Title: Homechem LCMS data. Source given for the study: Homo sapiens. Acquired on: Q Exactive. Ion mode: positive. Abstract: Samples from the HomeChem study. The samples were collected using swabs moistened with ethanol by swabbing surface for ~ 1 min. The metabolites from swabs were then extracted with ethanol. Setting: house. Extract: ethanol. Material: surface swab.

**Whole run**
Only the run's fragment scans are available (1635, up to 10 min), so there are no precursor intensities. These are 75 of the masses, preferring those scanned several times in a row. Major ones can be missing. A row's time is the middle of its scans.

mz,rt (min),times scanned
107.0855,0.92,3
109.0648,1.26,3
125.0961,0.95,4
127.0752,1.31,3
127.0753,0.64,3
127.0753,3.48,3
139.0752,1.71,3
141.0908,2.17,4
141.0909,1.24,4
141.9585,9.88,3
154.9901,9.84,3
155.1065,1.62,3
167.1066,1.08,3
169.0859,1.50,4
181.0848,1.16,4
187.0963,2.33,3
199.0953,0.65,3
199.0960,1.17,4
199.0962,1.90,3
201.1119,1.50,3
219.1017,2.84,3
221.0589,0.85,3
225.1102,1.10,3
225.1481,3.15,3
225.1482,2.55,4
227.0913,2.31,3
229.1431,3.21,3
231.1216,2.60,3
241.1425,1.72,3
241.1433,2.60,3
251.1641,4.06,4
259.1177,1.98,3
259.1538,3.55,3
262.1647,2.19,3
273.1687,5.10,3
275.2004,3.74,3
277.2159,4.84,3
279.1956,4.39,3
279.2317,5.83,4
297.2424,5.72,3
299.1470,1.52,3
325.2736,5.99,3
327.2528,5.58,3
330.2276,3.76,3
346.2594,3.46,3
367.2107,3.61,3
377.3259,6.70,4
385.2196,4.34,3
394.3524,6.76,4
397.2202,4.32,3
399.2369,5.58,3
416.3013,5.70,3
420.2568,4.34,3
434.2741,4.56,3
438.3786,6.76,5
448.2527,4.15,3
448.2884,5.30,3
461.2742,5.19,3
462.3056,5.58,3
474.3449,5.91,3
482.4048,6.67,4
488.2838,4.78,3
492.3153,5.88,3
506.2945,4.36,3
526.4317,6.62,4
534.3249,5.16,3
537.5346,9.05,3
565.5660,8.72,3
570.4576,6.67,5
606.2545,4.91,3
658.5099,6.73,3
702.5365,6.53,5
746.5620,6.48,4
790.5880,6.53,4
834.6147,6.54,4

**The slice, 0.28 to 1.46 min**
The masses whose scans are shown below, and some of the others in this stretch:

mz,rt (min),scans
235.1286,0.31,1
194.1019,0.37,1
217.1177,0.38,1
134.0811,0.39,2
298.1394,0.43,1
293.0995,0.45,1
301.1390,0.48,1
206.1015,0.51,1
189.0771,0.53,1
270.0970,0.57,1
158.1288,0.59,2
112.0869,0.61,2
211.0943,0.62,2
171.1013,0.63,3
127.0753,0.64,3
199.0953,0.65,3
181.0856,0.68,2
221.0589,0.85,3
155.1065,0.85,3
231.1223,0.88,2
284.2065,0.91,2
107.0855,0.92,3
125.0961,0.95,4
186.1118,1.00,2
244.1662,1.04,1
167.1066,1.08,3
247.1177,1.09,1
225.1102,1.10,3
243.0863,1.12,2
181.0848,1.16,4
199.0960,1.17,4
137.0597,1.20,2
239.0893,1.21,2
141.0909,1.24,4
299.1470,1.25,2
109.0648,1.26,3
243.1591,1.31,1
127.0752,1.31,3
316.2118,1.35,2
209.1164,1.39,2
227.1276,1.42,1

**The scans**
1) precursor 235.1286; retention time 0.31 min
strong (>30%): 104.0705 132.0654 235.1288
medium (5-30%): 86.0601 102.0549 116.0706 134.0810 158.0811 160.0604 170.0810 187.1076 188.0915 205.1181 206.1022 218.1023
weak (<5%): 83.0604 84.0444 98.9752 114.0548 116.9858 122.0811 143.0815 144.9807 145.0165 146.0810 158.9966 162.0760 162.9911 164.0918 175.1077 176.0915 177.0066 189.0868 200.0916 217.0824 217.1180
Composition C9H19N2O5+; not identified further. Confidence 0.99.
Peaks: 235.1288 precursor | 218.1023 C9H16NO5+ loss of NH3 | 217.1180 C9H17N2O4+ loss of H2O | 206.1022 C8H16NO5+ loss of CH3N | 205.1181 C8H17N2O4+ loss of CH2O | 200.0916 C9H14NO4+ loss of H2O + NH3 | 189.0868 C7H13N2O4+ loss of C2H6O | 188.0915 C8H14NO4+ loss of CH5NO | 187.1076 C8H15N2O3+ loss of CH4O2 | 175.1077 C7H15N2O3+ loss of C2H4O2 | 170.0810 C8H12NO3+ | 164.0918 C6H14NO4+ loss of C3H5NO | 162.0760 C6H12NO4+ loss of C3H7NO | 160.0604 C6H10NO4+ loss of C3H9NO | 158.0811 C7H12NO3+ loss of C2H7NO2 | 146.0810 C6H12NO3+ loss of C3H7NO2 | 134.0810 C5H12NO3+ | 132.0654 C5H10NO3+ | 122.0811 C4H12NO3+ | 116.0706 C5H10NO2+ | 114.0548 C5H8NO2+ | 104.0705 C4H10NO2+ | 102.0549 C4H8NO2+ | 86.0601 C4H8NO+ | 84.0444 C4H6NO+ | 83.0604 C4H7N2+

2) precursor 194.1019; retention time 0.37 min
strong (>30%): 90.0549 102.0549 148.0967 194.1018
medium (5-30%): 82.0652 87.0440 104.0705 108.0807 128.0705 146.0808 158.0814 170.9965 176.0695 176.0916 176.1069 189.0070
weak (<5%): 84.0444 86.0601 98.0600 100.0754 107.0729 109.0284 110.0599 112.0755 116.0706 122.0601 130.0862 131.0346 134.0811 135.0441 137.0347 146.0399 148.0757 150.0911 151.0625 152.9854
Likely formula C7H15NO5 ([M+H]+, ion C7H16NO5+). Confidence 0.99. Class: Carboxylic acids and derivatives.
Peaks: 194.1018 precursor | 176.0916 C7H14NO4+ loss of H2O | 158.0814 C7H12NO3+ loss of 2 H2O | 148.0967 C6H14NO3+ loss of CH2O2 | 146.0808 C6H12NO3+ loss of CH4O2 | 134.0811 C5H12NO3+ loss of C2H4O2 | 128.0705 C6H10NO2+ | 122.0601 C7H8NO+ | 116.0706 C5H10NO2+ loss of C2H6O3 | 112.0755 C6H10NO+ | 104.0705 C4H10NO2+ loss of C3H6O3 | 102.0549 C4H8NO2+ loss of C3H8O3 | 90.0549 C3H8NO2+ | 87.0440 C4H7O2+ | 86.0601 C4H8NO+ | 82.0652 C5H8N+

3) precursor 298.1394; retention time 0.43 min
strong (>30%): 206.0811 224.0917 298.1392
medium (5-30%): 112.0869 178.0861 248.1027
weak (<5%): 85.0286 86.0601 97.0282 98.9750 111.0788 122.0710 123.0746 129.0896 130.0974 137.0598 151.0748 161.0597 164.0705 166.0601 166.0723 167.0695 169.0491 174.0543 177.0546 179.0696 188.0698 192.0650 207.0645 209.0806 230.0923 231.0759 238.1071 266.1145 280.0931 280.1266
Best ion formula, uncertain: C13H20N3O5+. Confidence 0.53.
Peaks: 298.1392 precursor | 248.1027 C12H14N3O3+ | 238.1071 C12H16NO4+ loss of CH4N2O | 230.0923 C12H12N3O2+ | 224.0917 C11H14NO4+ loss of C2H6N2O | 209.0806 C11H13O4+ loss of C2H7N3O | 207.0645 C11H11O4+ loss of C2H9N3O | 206.0811 C11H12NO3+ loss of C2H8N2O2 | 192.0650 C10H10NO3+ | 188.0698 C11H10NO2+ | 179.0696 C10H11O3+ | 178.0861 C10H12NO2+ | 177.0546 C10H9O3+ | 169.0491 C8H9O4+ | 130.0974 C5H12N3O+ | 122.0710 C6H8N3+ | 112.0869 C5H10N3+

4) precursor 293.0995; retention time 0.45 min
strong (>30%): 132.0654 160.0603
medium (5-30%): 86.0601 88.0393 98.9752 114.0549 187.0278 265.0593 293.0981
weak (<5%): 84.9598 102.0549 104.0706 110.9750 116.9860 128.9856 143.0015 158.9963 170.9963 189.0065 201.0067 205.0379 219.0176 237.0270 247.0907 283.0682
[M+H]+ of C10H16N2O8; best candidate, uncertain: EDTA, O=C(O)CN(CCN(CC(=O)O)CC(=O)O)CC(=O)O. Confidence 0.58. Class: Carboxylic acids and derivatives.
Possible structures for C10H16N2O8 [M+H]+ (probability): 58% EDTA, O=C(O)CN(CCN(CC(=O)O)CC(=O)O)CC(=O)O | 6% CN(CCN(C)C(C(=O)O)C(=O)O)C(C(=O)O)C(=O)O | 4% C=COON(CCN(CC(=O)O)CC(=O)O)OOC=C | 3% O=CC(O)N(CCN(CC(=O)O)CC(=O)O)CC(=O)O | 3% O=COCN(CCN(COC=O)CC(=O)O)CC(=O)O | 26% other
Peaks: 293.0981 precursor | 160.0603 C6H10NO4+ | 132.0654 C5H10NO3+ | 114.0549 C5H8NO2+ | 102.0549 C4H8NO2+ | 88.0393 C3H6NO2+ | 86.0601 C4H8NO+

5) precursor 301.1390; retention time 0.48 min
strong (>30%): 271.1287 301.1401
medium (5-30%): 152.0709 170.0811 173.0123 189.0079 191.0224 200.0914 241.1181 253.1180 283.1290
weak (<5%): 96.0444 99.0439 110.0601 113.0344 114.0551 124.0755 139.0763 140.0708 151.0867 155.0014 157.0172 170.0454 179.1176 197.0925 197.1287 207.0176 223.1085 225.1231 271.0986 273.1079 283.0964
Best ion formula, uncertain: C13H21N2O6+. Confidence 0.84. Class: Carboxylic acids and derivatives.
Peaks: 301.1401 precursor | 283.1290 C13H19N2O5+ loss of H2O | 271.1287 C12H19N2O5+ loss of CH2O | 253.1180 C12H17N2O4+ loss of CH4O2 | 241.1181 C11H17N2O4+ loss of C2H4O2 | 200.0914 C9H14NO4+ | 197.1287 C10H17N2O2+ | 197.0925 C9H13N2O3+ | 170.0811 C8H12NO3+ | 152.0709 C8H10NO2+ | 110.0601 C6H8NO+

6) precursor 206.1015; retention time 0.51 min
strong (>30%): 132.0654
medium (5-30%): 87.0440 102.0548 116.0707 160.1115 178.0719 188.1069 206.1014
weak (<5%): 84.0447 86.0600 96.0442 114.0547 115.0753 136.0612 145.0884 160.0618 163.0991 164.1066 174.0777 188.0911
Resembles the [M+H]+ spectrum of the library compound (CC(NC(CO)C(=O)O)C(=O)O, m/z 178.0710); the precursor differs by +C2H4. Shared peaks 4, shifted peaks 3. That gives C8H15NO5 ([M+H]+). The scaffold is a hypothesis.
Peaks: 206.1014 precursor | 188.0911 C8H14NO4+ loss of H2O | 132.0654 C5H10NO3+ loss of C3H6O2 | 116.0707 C5H10NO2+ loss of C3H6O3 | 114.0547 C5H8NO2+ loss of C3H8O3 | 86.0600 C4H8NO+

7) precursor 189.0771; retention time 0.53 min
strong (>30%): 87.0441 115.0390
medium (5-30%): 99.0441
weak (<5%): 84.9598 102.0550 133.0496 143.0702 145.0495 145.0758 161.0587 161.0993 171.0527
Low-mass fragments fit 115.0390 C5H7O3+, 99.0441 C5H7O2+, 87.0441 C4H7O2+. No formula scored well. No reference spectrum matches.

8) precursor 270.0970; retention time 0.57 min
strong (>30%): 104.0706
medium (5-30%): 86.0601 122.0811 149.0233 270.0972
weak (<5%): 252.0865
Likely formula C12H15NO6 ([M+H]+, ion C12H16NO6+). Confidence 0.99. Class: Benzene and substituted derivatives.
Peaks: 270.0972 precursor | 149.0233 C8H5O3+ | 122.0811 C4H12NO3+ | 104.0706 C4H10NO2+ | 86.0601 C4H8NO+

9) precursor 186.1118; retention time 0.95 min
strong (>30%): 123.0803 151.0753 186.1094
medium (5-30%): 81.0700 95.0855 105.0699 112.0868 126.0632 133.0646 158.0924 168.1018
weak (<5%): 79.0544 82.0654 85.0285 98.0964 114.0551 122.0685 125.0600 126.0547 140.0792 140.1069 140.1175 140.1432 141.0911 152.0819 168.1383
Composition C9H16NO3+; not identified further. Confidence 1.00.
Peaks: 168.1018 C9H14NO2+ loss of H2O | 151.0753 C9H11O2+ loss of H2O + NH3 | 133.0646 C9H9O+ loss of 2 H2O + NH3 | 105.0699 C8H9+ | 95.0855 C7H11+ loss of C2H5NO3 | 81.0700 C6H9+

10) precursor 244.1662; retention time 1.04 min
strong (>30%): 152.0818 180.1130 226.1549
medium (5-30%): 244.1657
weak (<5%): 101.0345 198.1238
Losses from the precursor: H2O to 226.1549. Formula candidates: C11H22N3O3+, score 0.62. Top candidate: [M+H]+ of C11H21N3O3. If C11H22N3O3+: assigned product ions: 226.1549 C11H20N3O2+, 180.1130 C9H14N3O+. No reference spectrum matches.

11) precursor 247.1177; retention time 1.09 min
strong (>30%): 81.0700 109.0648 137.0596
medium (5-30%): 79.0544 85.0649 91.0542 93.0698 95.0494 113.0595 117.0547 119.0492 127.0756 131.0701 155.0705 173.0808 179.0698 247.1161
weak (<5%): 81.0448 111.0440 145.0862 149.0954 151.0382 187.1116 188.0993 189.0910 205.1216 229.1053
Likely formula C11H18O6 ([M+H]+, ion C11H19O6+). Confidence 0.75.
Peaks: 247.1161 precursor | 179.0698 C10H11O3+ | 173.0808 C8H13O4+ loss of C3H6O2 | 155.0705 C8H11O3+ loss of C3H8O3 | 137.0596 C8H9O2+ | 131.0701 C6H11O3+ | 127.0756 C7H11O2+ | 119.0492 C8H7O+ | 117.0547 C5H9O3+ | 113.0595 C6H9O2+ | 111.0440 C6H7O2+ | 109.0648 C7H9O+ | 95.0494 C6H7O+ | 93.0698 C7H9+ | 91.0542 C7H7+ | 85.0649 C5H9O+ | 81.0700 C6H9+ | 79.0544 C6H7+

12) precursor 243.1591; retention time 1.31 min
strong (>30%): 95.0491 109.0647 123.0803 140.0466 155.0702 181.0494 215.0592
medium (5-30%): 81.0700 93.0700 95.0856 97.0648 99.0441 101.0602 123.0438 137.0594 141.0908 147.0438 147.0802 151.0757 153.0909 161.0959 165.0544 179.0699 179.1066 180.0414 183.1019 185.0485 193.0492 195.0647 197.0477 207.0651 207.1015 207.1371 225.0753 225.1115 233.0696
Likely formula C13H22O4 ([M+H]+, ion C13H23O4+). Confidence 0.79.
Peaks: 207.1371 C13H19O2+ loss of 2 H2O | 183.1019 C10H15O3+ loss of C3H8O | 179.1066 C11H15O2+ | 161.0959 C11H13O+ | 155.0702 C8H11O3+ loss of C5H12O | 153.0909 C9H13O2+ loss of C4H10O2 | 147.0802 C10H11O+ | 141.0908 C8H13O2+ | 140.0466 C7H8O3+• | 123.0438 C7H7O2+ | 109.0647 C7H9O+ | 101.0602 C5H9O2+ | 99.0441 C5H7O2+ | 97.0648 C6H9O+ | 95.0856 C7H11+ | 95.0491 C6H7O+ | 93.0700 C7H9+ | 81.0700 C6H9+

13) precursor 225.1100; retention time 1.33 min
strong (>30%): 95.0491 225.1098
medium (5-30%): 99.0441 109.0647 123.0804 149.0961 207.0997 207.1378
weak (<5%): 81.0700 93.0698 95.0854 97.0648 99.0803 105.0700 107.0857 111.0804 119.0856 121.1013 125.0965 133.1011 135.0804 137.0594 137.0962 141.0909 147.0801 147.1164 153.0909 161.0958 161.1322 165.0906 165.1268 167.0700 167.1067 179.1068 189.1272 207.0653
Best ion formula, uncertain: C10H18NaO4+. Another ion of the same compound would help confirm this. Confidence 0.75.
Peaks: 225.1098 precursor | 207.0997 C10H16NaO3+ loss of H2O | 167.1067 C10H15O2+ | 165.0906 C10H13O2+ | 153.0909 C9H13O2+ | 147.0801 C10H11O+ | 141.0909 C8H13O2+ loss of C2H5NaO2 | 137.0962 C9H13O+ | 137.0594 C8H9O2+ | 133.1011 C10H13+ | 119.0856 C9H11+ | 109.0647 C7H9O+ | 107.0857 C8H11+ | 105.0700 C8H9+ | 99.0441 C5H7O2+ | 97.0648 C6H9O+ | 95.0854 C7H11+ | 95.0491 C6H7O+ | 93.0698 C7H9+ | 81.0700 C6H9+

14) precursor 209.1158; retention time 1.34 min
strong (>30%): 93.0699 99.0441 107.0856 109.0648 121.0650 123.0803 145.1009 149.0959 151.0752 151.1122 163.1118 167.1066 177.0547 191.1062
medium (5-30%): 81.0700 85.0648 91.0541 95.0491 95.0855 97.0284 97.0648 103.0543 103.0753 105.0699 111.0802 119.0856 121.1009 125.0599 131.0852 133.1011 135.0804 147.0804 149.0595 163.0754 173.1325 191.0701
Losses from the precursor: H2O to 191.1062, CH2O2 + H2O to 145.1009. Low-mass fragments fit 163.1118 C11H15O+, 151.1122 C10H15O+, 145.1009 C11H13+, 133.1011 C10H13+, 131.0852 C10H11+, 125.0599 C7H9O2+, 121.0650 C8H9O+, 119.0856 C9H11+, 111.0802 C7H11O+, 109.0648 C7H9O+, 107.0856 C8H11+, 105.0699 C8H9+, 103.0753 C5H11O2+, 103.0543 C8H7+, 99.0441 C5H7O2+, 97.0648 C6H9O+, 97.0284 C5H5O2+, 95.0855 C7H11+, 95.0491 C6H7O+, 93.0699 C7H9+, 91.0541 C7H7+, 85.0648 C5H9O+, 81.0700 C6H9+. No formula scored well. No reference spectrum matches.

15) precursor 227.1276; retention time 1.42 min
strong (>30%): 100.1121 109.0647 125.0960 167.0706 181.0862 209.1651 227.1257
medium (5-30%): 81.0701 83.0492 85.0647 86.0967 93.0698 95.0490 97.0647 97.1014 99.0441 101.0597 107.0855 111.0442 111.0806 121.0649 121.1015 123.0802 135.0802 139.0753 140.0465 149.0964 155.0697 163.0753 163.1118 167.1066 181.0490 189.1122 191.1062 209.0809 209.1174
Losses from the precursor: H2O to 209.1174, 2 H2O to 191.1062, C2H6O to 181.0862, C2H4O2 to 167.1066. Low-mass fragments fit 167.0706 C9H11O3+, 163.1118 C11H15O+, 121.0649 C8H9O+, 111.0806 C7H11O+, 111.0442 C6H7O2+, 109.0647 C7H9O+, 107.0855 C8H11+, 101.0597 C5H9O2+, 99.0441 C5H7O2+, 97.1014 C7H13+, 97.0647 C6H9O+, 95.0490 C6H7O+, 93.0698 C7H9+, 86.0967 C5H12N+, 85.0647 C5H9O+, 83.0492 C5H7O+, 81.0701 C6H9+. Commonly read as 86.0967 (leucine or isoleucine immonium), though other structures fit. No formula scored well. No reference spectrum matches.

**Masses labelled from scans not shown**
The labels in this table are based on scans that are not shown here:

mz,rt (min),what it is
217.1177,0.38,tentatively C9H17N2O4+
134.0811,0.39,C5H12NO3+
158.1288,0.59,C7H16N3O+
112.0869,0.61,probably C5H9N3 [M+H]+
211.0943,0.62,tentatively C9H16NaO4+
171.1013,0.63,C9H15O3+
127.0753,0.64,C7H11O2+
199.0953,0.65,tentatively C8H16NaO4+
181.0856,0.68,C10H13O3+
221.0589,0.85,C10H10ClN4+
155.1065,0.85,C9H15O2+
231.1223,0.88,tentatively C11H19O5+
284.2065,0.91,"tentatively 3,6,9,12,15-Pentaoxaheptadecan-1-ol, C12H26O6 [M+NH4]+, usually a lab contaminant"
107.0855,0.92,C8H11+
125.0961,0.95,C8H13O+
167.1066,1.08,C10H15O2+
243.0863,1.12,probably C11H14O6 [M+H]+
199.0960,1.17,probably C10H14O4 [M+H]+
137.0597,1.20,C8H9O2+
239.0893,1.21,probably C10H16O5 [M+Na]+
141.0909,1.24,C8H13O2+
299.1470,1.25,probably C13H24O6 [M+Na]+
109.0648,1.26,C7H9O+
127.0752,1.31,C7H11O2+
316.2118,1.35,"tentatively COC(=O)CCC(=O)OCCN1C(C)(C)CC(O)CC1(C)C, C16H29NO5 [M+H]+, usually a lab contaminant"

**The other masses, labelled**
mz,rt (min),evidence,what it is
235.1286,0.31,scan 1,C9H19N2O5+
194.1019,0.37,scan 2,probably C7H15NO5 [M+H]+
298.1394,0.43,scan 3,tentatively C13H20N3O5+
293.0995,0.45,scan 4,"tentatively EDTA, C10H16N2O8 [M+H]+, usually a lab contaminant"
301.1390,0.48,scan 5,tentatively C13H21N2O6+
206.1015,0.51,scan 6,probably C8H15NO5 [M+H]+
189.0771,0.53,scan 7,not assigned
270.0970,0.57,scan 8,probably C12H15NO6 [M+H]+
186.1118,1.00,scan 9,C9H16NO3+
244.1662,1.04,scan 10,not assigned
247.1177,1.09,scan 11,probably C11H18O6 [M+H]+
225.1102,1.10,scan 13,tentatively C10H18NaO4+
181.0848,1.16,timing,probably [M+H-H2O]+ of the molecule that gives 199.0960 (C10H14O4)
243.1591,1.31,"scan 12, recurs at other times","probably C13H22O4 [M+H]+ (perhaps background, or a peak's tail)"
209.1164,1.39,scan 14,not assigned
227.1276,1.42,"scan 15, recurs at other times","not assigned (perhaps background, or a peak's tail)"

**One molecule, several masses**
- At 1.17 min, 2 masses probably come from one molecule, C10H14O4: 199.0960 [M+H]+ and 181.0848 [M+H-H2O]+.